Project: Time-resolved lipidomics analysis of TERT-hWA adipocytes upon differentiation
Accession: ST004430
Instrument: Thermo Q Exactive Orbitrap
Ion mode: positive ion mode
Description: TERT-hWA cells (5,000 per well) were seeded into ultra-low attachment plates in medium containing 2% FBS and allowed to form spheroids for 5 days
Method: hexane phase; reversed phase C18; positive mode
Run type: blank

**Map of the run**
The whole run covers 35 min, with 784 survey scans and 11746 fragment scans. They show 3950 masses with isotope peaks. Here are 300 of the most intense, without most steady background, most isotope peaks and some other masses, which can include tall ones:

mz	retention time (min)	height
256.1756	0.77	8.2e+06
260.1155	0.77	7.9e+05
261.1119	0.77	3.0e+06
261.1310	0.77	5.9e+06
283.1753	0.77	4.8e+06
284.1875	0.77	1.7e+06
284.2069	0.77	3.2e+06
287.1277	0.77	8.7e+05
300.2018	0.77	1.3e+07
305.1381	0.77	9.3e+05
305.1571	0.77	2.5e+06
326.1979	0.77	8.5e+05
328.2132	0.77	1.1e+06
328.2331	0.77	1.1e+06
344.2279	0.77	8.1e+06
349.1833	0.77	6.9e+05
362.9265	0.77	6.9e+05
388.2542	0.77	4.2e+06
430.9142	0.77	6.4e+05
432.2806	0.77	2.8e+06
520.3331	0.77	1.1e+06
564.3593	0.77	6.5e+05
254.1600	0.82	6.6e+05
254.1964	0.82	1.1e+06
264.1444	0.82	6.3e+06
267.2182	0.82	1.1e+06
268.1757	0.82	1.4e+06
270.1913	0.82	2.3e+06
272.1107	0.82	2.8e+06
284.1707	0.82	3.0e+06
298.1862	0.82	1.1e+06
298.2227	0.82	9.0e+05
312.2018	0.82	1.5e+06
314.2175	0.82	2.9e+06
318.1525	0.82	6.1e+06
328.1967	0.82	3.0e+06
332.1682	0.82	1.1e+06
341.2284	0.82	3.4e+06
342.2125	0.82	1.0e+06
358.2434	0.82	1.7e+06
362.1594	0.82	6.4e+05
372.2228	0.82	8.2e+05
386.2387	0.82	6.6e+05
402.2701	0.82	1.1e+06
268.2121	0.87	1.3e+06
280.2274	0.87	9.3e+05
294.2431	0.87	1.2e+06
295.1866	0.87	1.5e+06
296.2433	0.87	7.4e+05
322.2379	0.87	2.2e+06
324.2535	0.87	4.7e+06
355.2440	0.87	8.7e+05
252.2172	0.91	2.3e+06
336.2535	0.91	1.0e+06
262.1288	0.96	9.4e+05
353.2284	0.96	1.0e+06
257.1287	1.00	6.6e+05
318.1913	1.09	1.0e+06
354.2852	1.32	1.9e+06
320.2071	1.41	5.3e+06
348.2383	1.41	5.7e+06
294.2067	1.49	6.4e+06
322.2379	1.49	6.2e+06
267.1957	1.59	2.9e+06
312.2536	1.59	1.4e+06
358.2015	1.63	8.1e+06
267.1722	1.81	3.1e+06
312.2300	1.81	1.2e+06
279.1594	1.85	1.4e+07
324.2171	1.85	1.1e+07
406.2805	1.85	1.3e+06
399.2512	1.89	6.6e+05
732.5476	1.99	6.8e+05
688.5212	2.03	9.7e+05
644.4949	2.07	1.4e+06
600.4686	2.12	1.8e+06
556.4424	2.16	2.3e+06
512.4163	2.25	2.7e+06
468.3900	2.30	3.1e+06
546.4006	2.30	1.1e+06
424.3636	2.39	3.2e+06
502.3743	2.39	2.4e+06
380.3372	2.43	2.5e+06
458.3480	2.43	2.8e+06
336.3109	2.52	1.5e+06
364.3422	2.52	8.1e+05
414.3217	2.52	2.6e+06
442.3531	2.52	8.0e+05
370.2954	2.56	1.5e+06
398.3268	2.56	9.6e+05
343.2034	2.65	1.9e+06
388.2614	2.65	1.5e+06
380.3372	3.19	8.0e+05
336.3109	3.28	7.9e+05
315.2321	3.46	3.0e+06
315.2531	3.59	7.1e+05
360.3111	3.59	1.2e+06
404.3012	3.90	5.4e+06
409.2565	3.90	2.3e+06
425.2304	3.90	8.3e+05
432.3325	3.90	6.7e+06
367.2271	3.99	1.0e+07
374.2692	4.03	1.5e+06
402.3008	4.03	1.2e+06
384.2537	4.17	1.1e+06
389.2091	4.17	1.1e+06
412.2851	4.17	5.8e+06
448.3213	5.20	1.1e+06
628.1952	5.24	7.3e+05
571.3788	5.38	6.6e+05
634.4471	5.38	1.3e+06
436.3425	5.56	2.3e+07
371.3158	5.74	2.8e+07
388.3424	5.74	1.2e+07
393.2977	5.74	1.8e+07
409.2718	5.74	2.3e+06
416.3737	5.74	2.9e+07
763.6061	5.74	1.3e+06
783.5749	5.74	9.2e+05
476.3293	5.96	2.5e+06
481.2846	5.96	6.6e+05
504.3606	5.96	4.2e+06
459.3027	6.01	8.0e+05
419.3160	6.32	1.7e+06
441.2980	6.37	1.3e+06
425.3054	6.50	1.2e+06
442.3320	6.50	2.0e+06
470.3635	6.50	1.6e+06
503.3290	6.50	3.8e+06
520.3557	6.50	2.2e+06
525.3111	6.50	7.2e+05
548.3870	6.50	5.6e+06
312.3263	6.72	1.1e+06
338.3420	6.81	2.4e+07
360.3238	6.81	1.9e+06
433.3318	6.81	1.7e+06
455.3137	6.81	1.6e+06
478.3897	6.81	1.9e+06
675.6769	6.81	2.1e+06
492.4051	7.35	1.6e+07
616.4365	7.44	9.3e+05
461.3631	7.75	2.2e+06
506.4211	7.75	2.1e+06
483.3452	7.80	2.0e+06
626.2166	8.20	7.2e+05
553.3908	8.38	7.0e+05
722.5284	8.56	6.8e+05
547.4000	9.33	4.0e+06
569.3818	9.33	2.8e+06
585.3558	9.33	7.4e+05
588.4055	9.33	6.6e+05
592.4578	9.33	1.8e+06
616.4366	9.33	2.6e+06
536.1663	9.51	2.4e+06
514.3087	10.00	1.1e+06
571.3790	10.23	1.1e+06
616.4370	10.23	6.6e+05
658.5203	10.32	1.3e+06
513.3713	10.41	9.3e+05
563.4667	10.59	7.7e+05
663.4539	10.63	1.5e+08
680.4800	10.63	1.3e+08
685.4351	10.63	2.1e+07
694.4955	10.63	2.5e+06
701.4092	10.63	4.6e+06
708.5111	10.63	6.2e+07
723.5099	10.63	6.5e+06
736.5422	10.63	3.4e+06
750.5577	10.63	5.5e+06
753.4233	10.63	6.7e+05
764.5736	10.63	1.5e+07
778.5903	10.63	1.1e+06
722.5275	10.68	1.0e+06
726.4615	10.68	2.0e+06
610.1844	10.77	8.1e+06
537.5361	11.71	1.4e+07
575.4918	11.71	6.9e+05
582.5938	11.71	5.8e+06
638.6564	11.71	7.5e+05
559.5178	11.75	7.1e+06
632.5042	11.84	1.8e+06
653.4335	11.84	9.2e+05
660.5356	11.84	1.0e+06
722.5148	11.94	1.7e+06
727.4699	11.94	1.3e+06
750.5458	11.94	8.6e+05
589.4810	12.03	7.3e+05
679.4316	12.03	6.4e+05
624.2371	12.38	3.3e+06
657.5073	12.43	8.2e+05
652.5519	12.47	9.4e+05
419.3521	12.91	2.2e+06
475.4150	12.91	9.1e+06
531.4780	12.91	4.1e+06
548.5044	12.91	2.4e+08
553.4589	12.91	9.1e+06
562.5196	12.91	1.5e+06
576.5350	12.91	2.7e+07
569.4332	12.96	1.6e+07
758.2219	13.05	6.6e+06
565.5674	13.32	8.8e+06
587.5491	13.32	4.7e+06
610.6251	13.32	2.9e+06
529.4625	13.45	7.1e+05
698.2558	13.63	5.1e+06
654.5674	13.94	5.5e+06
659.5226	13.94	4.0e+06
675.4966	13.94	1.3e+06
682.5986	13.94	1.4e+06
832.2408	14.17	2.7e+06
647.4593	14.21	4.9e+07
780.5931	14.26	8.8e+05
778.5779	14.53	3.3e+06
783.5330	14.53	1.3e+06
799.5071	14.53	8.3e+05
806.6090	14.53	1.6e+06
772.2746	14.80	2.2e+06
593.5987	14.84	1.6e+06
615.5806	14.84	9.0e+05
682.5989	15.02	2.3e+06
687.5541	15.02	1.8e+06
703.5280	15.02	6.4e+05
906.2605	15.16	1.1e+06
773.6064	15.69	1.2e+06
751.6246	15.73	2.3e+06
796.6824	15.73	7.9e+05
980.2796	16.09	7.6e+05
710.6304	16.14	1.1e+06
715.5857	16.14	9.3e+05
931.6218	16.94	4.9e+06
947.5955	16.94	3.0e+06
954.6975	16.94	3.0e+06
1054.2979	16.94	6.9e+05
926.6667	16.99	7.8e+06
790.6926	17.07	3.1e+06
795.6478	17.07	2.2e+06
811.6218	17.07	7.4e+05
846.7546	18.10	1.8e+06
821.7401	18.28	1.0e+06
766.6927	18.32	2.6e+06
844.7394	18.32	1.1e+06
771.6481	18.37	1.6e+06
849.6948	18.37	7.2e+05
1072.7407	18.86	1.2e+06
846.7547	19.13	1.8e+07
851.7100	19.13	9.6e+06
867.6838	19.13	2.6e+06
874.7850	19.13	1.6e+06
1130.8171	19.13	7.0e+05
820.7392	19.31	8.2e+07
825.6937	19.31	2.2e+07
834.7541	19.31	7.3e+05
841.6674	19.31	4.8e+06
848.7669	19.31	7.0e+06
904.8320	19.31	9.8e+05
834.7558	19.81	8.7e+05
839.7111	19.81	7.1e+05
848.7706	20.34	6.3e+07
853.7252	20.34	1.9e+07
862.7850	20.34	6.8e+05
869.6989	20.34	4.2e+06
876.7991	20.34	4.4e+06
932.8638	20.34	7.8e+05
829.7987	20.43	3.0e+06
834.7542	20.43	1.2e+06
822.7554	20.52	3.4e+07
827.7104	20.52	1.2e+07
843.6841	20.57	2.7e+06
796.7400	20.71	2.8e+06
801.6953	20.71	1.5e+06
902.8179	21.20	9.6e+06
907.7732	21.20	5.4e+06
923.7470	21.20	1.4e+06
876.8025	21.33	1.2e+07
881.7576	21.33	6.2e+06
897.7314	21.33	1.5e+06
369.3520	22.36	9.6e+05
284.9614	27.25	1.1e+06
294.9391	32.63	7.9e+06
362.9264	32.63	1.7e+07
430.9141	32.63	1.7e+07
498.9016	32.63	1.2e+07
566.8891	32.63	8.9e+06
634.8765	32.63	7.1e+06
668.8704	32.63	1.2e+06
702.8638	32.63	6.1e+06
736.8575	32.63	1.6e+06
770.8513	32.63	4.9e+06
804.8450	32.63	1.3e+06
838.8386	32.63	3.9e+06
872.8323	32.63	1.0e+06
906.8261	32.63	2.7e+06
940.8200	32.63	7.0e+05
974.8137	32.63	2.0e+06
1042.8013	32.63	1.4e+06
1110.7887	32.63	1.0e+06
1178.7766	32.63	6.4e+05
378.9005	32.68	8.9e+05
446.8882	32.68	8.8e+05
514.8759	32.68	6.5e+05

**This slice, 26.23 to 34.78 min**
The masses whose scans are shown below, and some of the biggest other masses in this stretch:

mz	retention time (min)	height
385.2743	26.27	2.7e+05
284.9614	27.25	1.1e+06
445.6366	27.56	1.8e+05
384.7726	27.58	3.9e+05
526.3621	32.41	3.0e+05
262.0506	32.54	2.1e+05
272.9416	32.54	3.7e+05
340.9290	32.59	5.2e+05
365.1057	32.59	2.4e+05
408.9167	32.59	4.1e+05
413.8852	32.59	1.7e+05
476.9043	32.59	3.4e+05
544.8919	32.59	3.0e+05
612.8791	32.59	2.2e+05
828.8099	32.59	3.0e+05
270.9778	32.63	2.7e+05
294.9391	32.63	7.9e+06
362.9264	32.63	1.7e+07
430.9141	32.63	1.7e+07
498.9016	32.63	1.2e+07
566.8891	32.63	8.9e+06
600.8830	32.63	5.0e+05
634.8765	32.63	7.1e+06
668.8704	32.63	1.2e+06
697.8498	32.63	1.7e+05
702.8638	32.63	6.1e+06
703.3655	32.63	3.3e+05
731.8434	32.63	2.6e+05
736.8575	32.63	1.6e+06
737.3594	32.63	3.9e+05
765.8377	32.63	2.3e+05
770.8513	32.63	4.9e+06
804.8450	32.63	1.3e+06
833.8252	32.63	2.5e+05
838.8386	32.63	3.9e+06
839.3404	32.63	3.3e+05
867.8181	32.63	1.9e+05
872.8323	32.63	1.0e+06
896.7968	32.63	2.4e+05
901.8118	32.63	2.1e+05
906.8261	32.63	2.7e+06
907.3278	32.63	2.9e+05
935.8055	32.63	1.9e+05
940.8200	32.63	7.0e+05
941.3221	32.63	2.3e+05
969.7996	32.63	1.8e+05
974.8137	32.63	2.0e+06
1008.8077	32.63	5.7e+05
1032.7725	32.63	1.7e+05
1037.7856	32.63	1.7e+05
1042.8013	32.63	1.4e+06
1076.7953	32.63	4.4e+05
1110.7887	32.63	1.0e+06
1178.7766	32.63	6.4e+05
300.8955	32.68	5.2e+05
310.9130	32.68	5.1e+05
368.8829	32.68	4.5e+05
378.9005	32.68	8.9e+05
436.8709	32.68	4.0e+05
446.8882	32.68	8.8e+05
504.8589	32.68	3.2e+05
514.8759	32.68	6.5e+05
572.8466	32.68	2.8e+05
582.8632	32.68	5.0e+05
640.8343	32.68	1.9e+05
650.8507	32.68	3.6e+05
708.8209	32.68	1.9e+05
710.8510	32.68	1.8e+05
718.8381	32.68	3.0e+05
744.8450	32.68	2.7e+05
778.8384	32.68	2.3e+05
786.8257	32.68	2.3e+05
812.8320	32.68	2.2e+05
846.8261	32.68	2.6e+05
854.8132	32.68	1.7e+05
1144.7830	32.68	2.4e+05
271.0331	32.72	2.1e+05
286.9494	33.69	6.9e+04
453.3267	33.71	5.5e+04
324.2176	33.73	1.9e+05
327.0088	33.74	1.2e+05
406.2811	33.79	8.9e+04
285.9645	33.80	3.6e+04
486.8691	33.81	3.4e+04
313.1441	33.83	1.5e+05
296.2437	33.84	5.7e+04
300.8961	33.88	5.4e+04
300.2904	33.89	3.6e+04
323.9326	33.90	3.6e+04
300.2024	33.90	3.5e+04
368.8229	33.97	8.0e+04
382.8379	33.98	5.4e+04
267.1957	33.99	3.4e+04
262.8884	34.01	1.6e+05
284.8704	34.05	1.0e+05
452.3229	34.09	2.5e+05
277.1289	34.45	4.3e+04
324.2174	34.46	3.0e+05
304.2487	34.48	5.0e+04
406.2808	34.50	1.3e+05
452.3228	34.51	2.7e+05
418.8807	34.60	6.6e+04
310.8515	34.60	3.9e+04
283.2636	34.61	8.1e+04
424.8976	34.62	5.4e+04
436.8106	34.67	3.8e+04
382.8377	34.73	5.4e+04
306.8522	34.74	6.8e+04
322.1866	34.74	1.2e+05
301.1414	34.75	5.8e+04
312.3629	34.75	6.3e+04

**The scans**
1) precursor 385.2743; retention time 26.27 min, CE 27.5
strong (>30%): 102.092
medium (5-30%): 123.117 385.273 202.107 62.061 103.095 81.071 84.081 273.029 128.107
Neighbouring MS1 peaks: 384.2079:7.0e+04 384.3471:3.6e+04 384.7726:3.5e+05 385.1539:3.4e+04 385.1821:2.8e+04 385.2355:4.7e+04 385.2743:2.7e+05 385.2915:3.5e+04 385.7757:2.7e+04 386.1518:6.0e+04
Ion formula probably C25H37O3+. This spectrum alone may not be enough to confirm it. Much of the strong signal is not assigned to this ion.

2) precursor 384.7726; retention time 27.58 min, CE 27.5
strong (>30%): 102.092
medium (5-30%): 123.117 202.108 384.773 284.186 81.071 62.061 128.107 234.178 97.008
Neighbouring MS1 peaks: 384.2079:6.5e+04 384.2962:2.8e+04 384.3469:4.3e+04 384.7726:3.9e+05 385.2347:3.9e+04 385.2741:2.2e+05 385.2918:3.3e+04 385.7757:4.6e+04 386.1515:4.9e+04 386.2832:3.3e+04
By mass alone: 128.107 C7H14NO+, 123.117 C9H15+, 102.092 C5H12NO+.

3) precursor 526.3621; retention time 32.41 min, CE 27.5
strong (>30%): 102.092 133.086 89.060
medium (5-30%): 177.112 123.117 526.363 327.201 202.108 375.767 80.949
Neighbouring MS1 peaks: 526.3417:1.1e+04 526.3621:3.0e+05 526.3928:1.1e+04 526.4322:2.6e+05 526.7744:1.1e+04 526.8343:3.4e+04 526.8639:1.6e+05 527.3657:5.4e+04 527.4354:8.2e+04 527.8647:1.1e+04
By mass alone: 133.086 C6H13O3+, 123.117 C9H15+, 102.092 C5H12NO+, 89.060 C4H9O2+. The spectrum may be mixed.

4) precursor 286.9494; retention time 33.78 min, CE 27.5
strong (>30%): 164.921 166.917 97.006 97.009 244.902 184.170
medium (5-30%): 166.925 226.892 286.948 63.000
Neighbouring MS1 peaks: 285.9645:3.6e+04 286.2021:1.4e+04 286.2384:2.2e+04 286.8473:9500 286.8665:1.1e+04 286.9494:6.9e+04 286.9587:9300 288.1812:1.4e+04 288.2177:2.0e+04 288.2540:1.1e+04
Reads as inorganic or metal-containing ion. (p = 0.80)

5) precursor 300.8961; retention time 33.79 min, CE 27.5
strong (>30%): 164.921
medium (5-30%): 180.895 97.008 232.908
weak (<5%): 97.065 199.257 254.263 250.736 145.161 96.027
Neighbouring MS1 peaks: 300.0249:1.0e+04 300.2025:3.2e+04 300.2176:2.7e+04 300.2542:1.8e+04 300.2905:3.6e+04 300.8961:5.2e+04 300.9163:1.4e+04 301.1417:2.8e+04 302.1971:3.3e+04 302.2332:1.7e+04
Reads as inorganic or metal-containing ion. (p = 0.80) The spectrum may be mixed.

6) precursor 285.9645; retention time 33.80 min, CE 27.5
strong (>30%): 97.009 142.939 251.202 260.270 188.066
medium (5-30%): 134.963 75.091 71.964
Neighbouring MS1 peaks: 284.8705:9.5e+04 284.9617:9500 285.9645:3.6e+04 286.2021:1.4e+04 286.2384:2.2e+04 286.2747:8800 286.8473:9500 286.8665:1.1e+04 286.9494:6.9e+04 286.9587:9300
Reads as inorganic or metal-containing ion. A better scan would help confirm this. (p = 0.78) The spectrum may be mixed.

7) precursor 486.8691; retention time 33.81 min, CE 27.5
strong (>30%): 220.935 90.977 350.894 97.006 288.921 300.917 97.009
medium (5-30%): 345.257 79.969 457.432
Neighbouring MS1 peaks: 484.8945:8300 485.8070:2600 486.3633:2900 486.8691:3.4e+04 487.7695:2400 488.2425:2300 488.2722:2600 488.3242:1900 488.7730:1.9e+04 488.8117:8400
Reads as inorganic or metal-containing ion. (p = 0.80)

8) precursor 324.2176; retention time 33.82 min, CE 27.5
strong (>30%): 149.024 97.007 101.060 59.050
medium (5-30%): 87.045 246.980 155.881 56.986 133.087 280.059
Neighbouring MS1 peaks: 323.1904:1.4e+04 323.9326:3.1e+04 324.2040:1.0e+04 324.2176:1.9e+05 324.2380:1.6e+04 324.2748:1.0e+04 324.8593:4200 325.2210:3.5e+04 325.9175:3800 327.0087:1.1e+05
Ion formula probably C18H30NO4+. (p = 0.51).
Peaks:
  149.024 C8H5O3+
  101.060 C5H9O2+
  87.045 C4H7O2+
  59.050 C3H7O+

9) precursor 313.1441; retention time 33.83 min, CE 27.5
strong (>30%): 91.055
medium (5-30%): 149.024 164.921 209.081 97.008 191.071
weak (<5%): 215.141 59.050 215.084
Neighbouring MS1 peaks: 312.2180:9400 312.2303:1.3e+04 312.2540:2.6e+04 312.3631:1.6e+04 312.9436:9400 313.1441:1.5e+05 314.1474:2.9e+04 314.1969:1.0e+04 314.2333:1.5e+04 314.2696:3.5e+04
[M+H]+ of C19H20O4; probably Benzyl butyl phthalate, CCCCOC(=O)c1ccccc1C(=O)OCc1ccccc1 or a near isomer. (p = 0.80). Likely class: Benzene and substituted derivatives.
Peaks:
  209.081 C11H13O4+ (C8H8 lost)
  191.071 C11H11O3+ (C8H10O lost)
  149.024 C8H5O3+ (C11H16O lost)
  91.055 C7H7+

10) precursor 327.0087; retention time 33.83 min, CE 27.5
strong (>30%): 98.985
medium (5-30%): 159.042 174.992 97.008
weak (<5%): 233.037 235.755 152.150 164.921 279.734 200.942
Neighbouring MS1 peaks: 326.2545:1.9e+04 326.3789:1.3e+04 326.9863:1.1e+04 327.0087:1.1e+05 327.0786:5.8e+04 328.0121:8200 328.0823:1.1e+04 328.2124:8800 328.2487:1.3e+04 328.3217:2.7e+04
Ion formula probably C9H19Cl3O4P+.

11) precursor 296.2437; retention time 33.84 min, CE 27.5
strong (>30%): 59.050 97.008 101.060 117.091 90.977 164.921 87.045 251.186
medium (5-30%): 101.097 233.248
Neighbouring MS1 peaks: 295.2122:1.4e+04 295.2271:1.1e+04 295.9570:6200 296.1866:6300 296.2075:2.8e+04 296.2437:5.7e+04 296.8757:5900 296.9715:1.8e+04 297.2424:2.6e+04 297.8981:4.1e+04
Ion formula probably C14H34NO5+. This spectrum alone may not be enough to confirm it. (p = 0.81) The spectrum may be mixed.
Structure candidates for C14H30O5 [M+NH4]+, most likely first:
  0.35 1-[2-[2-[2-(2-ethoxyethoxy)ethoxy]ethoxy]ethoxy]butane, CCCCOCCOCCOCCOCCOCC
  0.65 other
Peaks:
  251.186 C12H27O5+ (C2H7N lost)
  117.091 C6H13O2+
  101.097 C6H13O+
  101.060 C5H9O2+
  87.045 C4H7O2+
  59.050 C3H7O+

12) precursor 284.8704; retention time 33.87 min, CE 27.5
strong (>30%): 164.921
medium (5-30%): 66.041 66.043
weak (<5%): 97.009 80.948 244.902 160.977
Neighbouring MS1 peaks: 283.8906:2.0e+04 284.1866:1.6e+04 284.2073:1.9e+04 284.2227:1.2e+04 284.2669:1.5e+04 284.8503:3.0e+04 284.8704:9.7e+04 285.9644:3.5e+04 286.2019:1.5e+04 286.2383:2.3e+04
Reads as inorganic or metal-containing ion. (p = 0.80)

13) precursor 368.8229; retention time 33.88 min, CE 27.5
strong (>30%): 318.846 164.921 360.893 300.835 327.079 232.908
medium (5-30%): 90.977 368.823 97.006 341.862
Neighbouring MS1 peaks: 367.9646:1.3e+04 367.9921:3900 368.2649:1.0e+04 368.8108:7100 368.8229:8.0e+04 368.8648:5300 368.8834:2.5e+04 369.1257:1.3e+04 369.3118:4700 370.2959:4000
Reads as inorganic or metal-containing ion. (p = 0.80)

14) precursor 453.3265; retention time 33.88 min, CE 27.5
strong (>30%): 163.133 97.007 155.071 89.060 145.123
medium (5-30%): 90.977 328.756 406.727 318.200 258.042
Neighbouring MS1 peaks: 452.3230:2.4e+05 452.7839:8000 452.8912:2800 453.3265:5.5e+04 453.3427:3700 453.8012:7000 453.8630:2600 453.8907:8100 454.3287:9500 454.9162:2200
Composition C22H46NO8+; not identified further. What was isolated is the M+1 isotope of that ion.

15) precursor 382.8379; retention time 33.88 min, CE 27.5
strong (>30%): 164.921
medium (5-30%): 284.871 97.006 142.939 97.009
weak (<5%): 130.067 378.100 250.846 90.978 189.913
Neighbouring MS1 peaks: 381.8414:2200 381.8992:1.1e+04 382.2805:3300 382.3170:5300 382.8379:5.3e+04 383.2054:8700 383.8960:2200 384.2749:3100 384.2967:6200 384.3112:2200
Reads as inorganic or metal-containing ion. (p = 0.80)

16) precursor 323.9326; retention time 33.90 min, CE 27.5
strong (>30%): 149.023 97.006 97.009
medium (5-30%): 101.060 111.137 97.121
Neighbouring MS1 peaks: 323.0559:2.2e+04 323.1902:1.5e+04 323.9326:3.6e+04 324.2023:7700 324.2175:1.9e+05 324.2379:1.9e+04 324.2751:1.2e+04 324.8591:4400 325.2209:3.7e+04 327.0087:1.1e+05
By mass alone: 101.060 C5H9O2+. The spectrum may be mixed.

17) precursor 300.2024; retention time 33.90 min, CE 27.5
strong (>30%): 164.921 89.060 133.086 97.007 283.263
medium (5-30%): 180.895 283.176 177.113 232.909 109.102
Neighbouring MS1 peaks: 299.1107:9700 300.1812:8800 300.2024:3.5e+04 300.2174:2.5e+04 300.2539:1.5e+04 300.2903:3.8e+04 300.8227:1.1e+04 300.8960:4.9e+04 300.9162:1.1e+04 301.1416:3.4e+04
Ion formula probably C12H30NO7+. This spectrum alone may not be enough to confirm it. Much of the strong signal is not assigned to this ion. The spectrum may be mixed.

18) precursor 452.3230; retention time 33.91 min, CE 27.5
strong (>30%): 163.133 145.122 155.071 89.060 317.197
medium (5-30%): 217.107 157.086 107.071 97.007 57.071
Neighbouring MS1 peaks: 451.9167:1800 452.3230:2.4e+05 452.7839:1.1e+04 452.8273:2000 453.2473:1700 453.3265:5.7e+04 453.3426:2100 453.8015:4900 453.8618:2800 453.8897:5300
[M+NH4]+ of C22H42O8; best candidate, uncertain: Bis[2-(2-butoxyethoxy)ethyl] hexandioate, CCCCOCCOCCOC(=O)CCCCC(=O)OCCOCCOCCCC. (p = 0.69).
Structure candidates for C22H42O8 [M+NH4]+, most likely first:
  0.69 Bis[2-(2-butoxyethoxy)ethyl] hexandioate, CCCCOCCOCCOC(=O)CCCCC(=O)OCCOCCOCCCC
  0.31 other
Peaks:
  217.107 C10H17O5+
  163.133 C8H19O3+
  157.086 C8H13O3+
  155.071 C8H11O3+
  145.122 C8H17O2+
  107.071 C4H11O3+
  89.060 C4H9O2+
  57.071 C4H9+

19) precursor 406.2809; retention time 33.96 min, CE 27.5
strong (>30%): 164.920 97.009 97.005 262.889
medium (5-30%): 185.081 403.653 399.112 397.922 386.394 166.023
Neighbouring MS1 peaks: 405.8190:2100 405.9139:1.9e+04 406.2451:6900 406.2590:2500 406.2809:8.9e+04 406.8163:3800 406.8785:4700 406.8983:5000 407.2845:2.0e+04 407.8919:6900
Ion formula probably C20H40NO7+. This spectrum alone may not be enough to confirm it. Much of the strong signal is not assigned to this ion.

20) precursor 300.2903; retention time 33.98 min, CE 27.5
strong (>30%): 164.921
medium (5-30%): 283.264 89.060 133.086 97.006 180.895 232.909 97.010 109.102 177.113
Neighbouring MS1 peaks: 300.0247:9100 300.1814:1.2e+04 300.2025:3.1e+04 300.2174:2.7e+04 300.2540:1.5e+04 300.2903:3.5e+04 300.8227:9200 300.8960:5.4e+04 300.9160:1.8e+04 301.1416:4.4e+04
Ion formula probably C18H38NO2+. Much of the strong signal is not assigned to this ion. The spectrum may be mixed.

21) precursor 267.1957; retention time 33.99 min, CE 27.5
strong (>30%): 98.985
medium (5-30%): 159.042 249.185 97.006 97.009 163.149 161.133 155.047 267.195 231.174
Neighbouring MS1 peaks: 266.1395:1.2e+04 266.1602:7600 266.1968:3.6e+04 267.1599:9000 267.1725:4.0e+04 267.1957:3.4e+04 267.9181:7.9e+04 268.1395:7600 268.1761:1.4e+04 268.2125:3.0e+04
C16H27O3+; most likely C16H26O3 as [M+H]+. No structure assigned. Much of the strong signal is not assigned to this ion. The spectrum may be mixed.

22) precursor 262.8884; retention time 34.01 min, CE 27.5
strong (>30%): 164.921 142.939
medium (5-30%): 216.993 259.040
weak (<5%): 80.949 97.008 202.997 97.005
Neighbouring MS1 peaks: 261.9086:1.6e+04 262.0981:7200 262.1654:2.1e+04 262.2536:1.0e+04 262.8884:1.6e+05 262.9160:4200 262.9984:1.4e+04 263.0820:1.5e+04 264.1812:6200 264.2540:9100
Reads as inorganic or metal-containing ion. (p = 0.80)

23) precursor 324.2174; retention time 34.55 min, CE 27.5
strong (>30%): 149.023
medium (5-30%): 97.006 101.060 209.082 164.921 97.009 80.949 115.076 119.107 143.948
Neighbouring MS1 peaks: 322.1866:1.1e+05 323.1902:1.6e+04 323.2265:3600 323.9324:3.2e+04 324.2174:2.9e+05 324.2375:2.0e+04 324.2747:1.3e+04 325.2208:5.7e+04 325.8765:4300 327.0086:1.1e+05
Composition C18H30NO4+; not identified further. (p = 0.94). Likely class: Benzene and substituted derivatives. A better scan would help confirm this.
Structure candidates for C18H26O4 [M+NH4]+, most likely first:
  0.13 2-O-heptyl 1-O-propyl benzene-1,2-dicarboxylate, CCCCCCCOC(=O)c1ccccc1C(=O)OCCC
  0.05 CCCOC(=O)c1ccccc1C(=O)OC(C(C)C)C(C)C
  0.04 4-O-heptyl 1-O-propyl benzene-1,4-dicarboxylate, CCCCCCCOC(=O)c1ccc(C(=O)OCCC)cc1
  0.78 other
Peaks:
  209.082 C11H13O4+ (C7H17N lost)
  149.023 C8H5O3+
  119.107 C6H15O2+
  115.076 C6H11O2+
  101.060 C5H9O2+

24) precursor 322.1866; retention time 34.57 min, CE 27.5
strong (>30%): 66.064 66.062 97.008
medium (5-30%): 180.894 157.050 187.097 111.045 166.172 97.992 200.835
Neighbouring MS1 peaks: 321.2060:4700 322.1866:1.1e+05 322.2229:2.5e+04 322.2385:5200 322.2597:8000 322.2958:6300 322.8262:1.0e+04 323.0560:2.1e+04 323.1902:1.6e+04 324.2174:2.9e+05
By mass alone: 111.045 C6H7O2+.

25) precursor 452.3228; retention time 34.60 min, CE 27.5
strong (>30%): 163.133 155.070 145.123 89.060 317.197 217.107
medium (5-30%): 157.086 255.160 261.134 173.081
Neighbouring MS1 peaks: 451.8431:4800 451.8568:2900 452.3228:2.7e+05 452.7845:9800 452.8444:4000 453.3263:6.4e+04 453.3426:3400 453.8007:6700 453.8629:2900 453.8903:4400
[M+NH4]+ of C22H42O8; best candidate, uncertain: Bis[2-(2-butoxyethoxy)ethyl] hexandioate, CCCCOCCOCCOC(=O)CCCCC(=O)OCCOCCOCCCC. (p = 0.69).
Structure candidates for C22H42O8 [M+NH4]+, most likely first:
  0.69 Bis[2-(2-butoxyethoxy)ethyl] hexandioate, CCCCOCCOCCOC(=O)CCCCC(=O)OCCOCCOCCCC
  0.31 other
Peaks:
  217.107 C10H17O5+
  173.081 C8H13O4+
  163.133 C8H19O3+
  157.086 C8H13O3+
  155.070 C8H11O3+
  145.123 C8H17O2+
  89.060 C4H9O2+

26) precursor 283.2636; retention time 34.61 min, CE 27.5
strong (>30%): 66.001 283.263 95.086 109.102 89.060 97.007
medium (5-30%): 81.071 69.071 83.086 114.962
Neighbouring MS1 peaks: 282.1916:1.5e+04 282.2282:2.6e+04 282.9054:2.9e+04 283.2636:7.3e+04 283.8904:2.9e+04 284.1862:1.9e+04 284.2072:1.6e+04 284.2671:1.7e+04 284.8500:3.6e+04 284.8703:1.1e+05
C18H35O2+; most likely C18H34O2 as [M+H]+. No structure assigned. (p = 0.86).
Peaks:
  283.263 precursor
  109.102 C8H13+ (C10H22O2 lost)
  95.086 C7H11+ (C11H24O2 lost)
  83.086 C6H11+
  81.071 C6H9+
  69.071 C5H9+

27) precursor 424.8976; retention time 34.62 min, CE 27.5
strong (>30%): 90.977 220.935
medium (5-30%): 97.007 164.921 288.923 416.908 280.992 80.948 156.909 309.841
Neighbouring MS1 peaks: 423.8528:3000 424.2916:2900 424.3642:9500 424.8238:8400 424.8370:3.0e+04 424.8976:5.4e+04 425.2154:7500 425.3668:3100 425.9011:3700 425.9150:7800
Reads as inorganic or metal-containing ion. A better scan would help confirm this. (p = 0.78) The spectrum may be mixed.

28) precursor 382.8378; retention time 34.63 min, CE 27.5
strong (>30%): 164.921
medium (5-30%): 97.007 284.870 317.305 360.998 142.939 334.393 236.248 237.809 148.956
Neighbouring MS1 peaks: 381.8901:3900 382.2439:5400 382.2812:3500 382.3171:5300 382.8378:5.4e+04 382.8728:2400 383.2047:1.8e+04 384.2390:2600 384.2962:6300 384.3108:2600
Reads as inorganic or metal-containing ion. (p = 0.80)

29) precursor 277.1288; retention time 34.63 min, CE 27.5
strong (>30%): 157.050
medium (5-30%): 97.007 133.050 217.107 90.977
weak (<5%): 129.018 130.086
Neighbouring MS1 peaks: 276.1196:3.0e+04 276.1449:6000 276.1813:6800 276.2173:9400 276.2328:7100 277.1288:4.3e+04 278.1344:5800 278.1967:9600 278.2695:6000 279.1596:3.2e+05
Likely Triethyl citrate, CCOC(=O)CC(O)(CC(=O)OCC)C(=O)OCC (C12H20O7, [M+H]+). (p = 0.86). Likely class: Carboxylic acids and derivatives.
Structure candidates for C12H20O7 [M+H]+, most likely first:
  0.86 Triethyl citrate, CCOC(=O)CC(O)(CC(=O)OCC)C(=O)OCC
  0.14 other
Peaks:
  217.107 C10H17O5+ (C2H4O2 lost)
  157.050 C7H9O4+ (C5H12O3 lost)
  133.050 C5H9O4+ (C7H12O3 lost)
  129.018 C5H5O4+ (C7H16O3 lost)

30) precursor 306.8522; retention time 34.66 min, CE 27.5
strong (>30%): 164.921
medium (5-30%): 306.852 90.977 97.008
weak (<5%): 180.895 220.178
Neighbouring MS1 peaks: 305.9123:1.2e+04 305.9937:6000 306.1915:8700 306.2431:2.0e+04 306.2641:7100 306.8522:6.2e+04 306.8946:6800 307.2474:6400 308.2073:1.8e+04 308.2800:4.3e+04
Reads as inorganic or metal-containing ion. (p = 0.80)

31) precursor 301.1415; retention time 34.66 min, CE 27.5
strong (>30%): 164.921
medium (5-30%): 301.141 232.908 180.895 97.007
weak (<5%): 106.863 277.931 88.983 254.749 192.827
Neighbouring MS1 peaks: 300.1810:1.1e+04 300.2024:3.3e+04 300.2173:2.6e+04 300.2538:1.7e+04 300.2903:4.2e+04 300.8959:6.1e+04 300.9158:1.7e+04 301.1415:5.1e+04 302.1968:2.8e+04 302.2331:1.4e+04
Composition C16H22NaO4+; not identified further. This ion alone may not settle the call. Much of the strong signal is not assigned to this ion. The spectrum may be mixed.

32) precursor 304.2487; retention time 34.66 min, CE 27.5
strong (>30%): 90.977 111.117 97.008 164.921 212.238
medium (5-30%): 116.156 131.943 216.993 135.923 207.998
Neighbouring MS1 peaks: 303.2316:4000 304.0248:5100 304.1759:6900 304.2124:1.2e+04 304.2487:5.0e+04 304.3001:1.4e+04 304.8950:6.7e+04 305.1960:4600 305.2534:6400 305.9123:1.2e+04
Ion formula probably C16H34NO4+. A better scan would help confirm this. Much of the strong signal is not assigned to this ion.

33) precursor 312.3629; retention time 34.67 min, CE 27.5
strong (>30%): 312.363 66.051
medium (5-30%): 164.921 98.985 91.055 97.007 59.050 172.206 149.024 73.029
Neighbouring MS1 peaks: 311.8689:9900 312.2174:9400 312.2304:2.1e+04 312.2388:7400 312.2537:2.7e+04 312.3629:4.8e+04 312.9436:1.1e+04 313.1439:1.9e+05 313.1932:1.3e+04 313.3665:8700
By mass alone: 172.206 C11H26N+, 91.055 C7H7+. The spectrum may be mixed.

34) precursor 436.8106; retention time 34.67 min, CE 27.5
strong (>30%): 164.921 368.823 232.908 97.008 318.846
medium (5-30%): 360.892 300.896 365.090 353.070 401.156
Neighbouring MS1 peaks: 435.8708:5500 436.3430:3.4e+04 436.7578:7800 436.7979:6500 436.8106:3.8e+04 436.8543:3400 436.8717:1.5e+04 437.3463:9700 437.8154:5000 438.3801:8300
Reads as inorganic or metal-containing ion. (p = 0.80) The spectrum may be mixed.

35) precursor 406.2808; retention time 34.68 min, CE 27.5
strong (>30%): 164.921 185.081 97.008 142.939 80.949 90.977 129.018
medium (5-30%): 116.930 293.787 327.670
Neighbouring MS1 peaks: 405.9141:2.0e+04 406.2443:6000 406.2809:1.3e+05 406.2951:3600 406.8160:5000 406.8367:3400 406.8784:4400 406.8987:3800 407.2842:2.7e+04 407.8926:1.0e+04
Ion formula probably C20H40NO7+. This spectrum alone may not be enough to confirm it. Much of the strong signal is not assigned to this ion.

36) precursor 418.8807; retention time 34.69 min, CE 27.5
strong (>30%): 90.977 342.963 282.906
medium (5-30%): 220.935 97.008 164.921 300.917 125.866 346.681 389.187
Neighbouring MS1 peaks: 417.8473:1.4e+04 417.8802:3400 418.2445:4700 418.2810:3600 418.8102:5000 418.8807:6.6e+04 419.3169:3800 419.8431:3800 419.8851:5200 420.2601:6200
Reads as inorganic or metal-containing ion. (p = 0.80)

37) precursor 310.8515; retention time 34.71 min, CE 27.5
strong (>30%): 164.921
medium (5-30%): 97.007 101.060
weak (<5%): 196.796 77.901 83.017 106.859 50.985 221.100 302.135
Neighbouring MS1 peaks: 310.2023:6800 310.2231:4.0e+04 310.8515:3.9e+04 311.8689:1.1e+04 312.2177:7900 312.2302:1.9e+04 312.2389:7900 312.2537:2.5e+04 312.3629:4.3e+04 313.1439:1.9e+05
Reads as inorganic or metal-containing ion. A better scan would help confirm this. (p = 0.78)

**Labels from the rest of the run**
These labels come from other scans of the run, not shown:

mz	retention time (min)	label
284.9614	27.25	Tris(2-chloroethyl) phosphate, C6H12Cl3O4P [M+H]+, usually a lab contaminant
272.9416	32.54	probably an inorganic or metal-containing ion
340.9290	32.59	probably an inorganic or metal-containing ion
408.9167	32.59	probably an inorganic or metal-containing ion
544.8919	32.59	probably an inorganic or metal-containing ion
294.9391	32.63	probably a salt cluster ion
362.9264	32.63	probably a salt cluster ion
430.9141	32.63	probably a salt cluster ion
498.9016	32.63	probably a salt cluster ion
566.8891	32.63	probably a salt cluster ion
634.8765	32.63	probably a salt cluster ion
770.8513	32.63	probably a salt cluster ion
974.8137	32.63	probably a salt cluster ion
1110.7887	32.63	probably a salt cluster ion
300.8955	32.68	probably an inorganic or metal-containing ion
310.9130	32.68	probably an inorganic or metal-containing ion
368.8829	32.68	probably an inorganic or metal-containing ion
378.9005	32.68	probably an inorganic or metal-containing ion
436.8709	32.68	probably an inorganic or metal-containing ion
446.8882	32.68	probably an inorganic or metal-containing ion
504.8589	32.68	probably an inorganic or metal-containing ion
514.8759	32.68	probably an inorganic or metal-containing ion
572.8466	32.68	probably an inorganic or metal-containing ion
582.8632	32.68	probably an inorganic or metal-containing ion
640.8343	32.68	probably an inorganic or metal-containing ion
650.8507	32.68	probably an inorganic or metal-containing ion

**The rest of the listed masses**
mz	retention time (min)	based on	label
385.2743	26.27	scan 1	tentatively C25H37O3+ (the spectrum may be mixed)
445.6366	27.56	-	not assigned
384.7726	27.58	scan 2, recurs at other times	not assigned (perhaps background, or a peak's tail)
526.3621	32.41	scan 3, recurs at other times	not assigned (perhaps background, or a peak's tail)
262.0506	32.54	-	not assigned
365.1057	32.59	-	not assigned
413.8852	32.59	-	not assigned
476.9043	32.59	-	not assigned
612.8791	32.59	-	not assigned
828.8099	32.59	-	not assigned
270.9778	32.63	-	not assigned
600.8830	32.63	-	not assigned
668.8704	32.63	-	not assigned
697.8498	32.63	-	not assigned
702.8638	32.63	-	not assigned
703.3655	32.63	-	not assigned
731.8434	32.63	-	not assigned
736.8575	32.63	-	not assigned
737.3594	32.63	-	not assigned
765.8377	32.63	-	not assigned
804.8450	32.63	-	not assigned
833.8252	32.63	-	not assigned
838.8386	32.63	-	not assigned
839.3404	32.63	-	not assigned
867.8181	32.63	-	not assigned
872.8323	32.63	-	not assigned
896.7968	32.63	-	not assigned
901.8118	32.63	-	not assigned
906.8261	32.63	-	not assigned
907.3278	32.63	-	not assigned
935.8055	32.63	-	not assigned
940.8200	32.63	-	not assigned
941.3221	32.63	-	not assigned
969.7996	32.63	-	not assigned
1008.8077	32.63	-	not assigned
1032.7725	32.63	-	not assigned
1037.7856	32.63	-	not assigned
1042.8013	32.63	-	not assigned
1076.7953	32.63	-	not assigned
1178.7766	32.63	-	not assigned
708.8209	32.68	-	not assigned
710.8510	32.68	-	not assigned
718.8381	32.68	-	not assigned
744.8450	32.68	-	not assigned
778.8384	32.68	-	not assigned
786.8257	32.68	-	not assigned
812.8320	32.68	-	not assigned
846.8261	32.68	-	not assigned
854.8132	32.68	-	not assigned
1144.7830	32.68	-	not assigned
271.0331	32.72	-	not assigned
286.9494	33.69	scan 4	probably an inorganic or metal-containing ion
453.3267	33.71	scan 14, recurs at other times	perhaps an isotope peak of C22H46NO8+ (perhaps background, or a peak's tail)
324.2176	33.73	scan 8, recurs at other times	tentatively C18H30NO4+ (perhaps background, or a peak's tail)
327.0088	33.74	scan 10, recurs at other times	tentatively C9H19Cl3O4P+ (perhaps background, or a peak's tail)
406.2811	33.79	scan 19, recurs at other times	tentatively C20H40NO7+ (the spectrum may be mixed) (perhaps background, or a peak's tail)
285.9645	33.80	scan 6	probably an inorganic or metal-containing ion
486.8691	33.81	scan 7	probably an inorganic or metal-containing ion
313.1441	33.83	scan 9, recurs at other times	likely Benzyl butyl phthalate or an isomer, C19H20O4 [M+H]+, usually a lab contaminant (perhaps background, or a peak's tail)
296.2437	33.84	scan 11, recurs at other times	tentatively C14H34NO5+ (the spectrum may be mixed) (perhaps background, or a peak's tail)
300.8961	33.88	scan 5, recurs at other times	probably an inorganic or metal-containing ion (perhaps background, or a peak's tail)
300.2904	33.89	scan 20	tentatively C18H38NO2+ (the spectrum may be mixed)
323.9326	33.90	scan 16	not assigned
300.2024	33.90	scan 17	tentatively C12H30NO7+ (the spectrum may be mixed)
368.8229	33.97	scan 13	probably an inorganic or metal-containing ion
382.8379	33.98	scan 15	probably an inorganic or metal-containing ion
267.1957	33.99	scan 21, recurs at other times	probably C16H26O3 [M+H]+ (the spectrum may be mixed) (perhaps background, or a peak's tail)
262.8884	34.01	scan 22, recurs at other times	probably an inorganic or metal-containing ion (perhaps background, or a peak's tail)
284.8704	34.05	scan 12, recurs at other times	probably an inorganic or metal-containing ion (perhaps background, or a peak's tail)
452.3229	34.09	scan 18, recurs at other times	tentatively Bis[2-(2-butoxyethoxy)ethyl] hexandioate, C22H42O8 [M+NH4]+, usually a lab contaminant (perhaps background, or a peak's tail)
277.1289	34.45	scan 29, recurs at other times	likely Triethyl citrate, C12H20O7 [M+H]+, usually a lab contaminant (perhaps background, or a peak's tail)
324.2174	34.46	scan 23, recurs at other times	probably C18H30NO4+ (perhaps background, or a peak's tail)
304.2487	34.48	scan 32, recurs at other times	tentatively C16H34NO4+ (the spectrum may be mixed) (perhaps background, or a peak's tail)
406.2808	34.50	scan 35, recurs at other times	tentatively C20H40NO7+ (the spectrum may be mixed) (perhaps background, or a peak's tail)
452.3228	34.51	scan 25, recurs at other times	tentatively Bis[2-(2-butoxyethoxy)ethyl] hexandioate, C22H42O8 [M+NH4]+, usually a lab contaminant (perhaps background, or a peak's tail)
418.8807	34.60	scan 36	probably an inorganic or metal-containing ion
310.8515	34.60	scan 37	probably an inorganic or metal-containing ion
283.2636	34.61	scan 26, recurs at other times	probably C18H34O2 [M+H]+ (perhaps background, or a peak's tail)
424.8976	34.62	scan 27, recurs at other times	probably an inorganic or metal-containing ion (perhaps background, or a peak's tail)
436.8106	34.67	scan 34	probably an inorganic or metal-containing ion
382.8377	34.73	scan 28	probably an inorganic or metal-containing ion
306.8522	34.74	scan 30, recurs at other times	probably an inorganic or metal-containing ion (perhaps background, or a peak's tail)
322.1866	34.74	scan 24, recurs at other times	not assigned (perhaps background, or a peak's tail)
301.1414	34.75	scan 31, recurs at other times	probably C16H22NaO4+ (the spectrum may be mixed) (perhaps background, or a peak's tail)
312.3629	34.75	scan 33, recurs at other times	not assigned (perhaps background, or a peak's tail)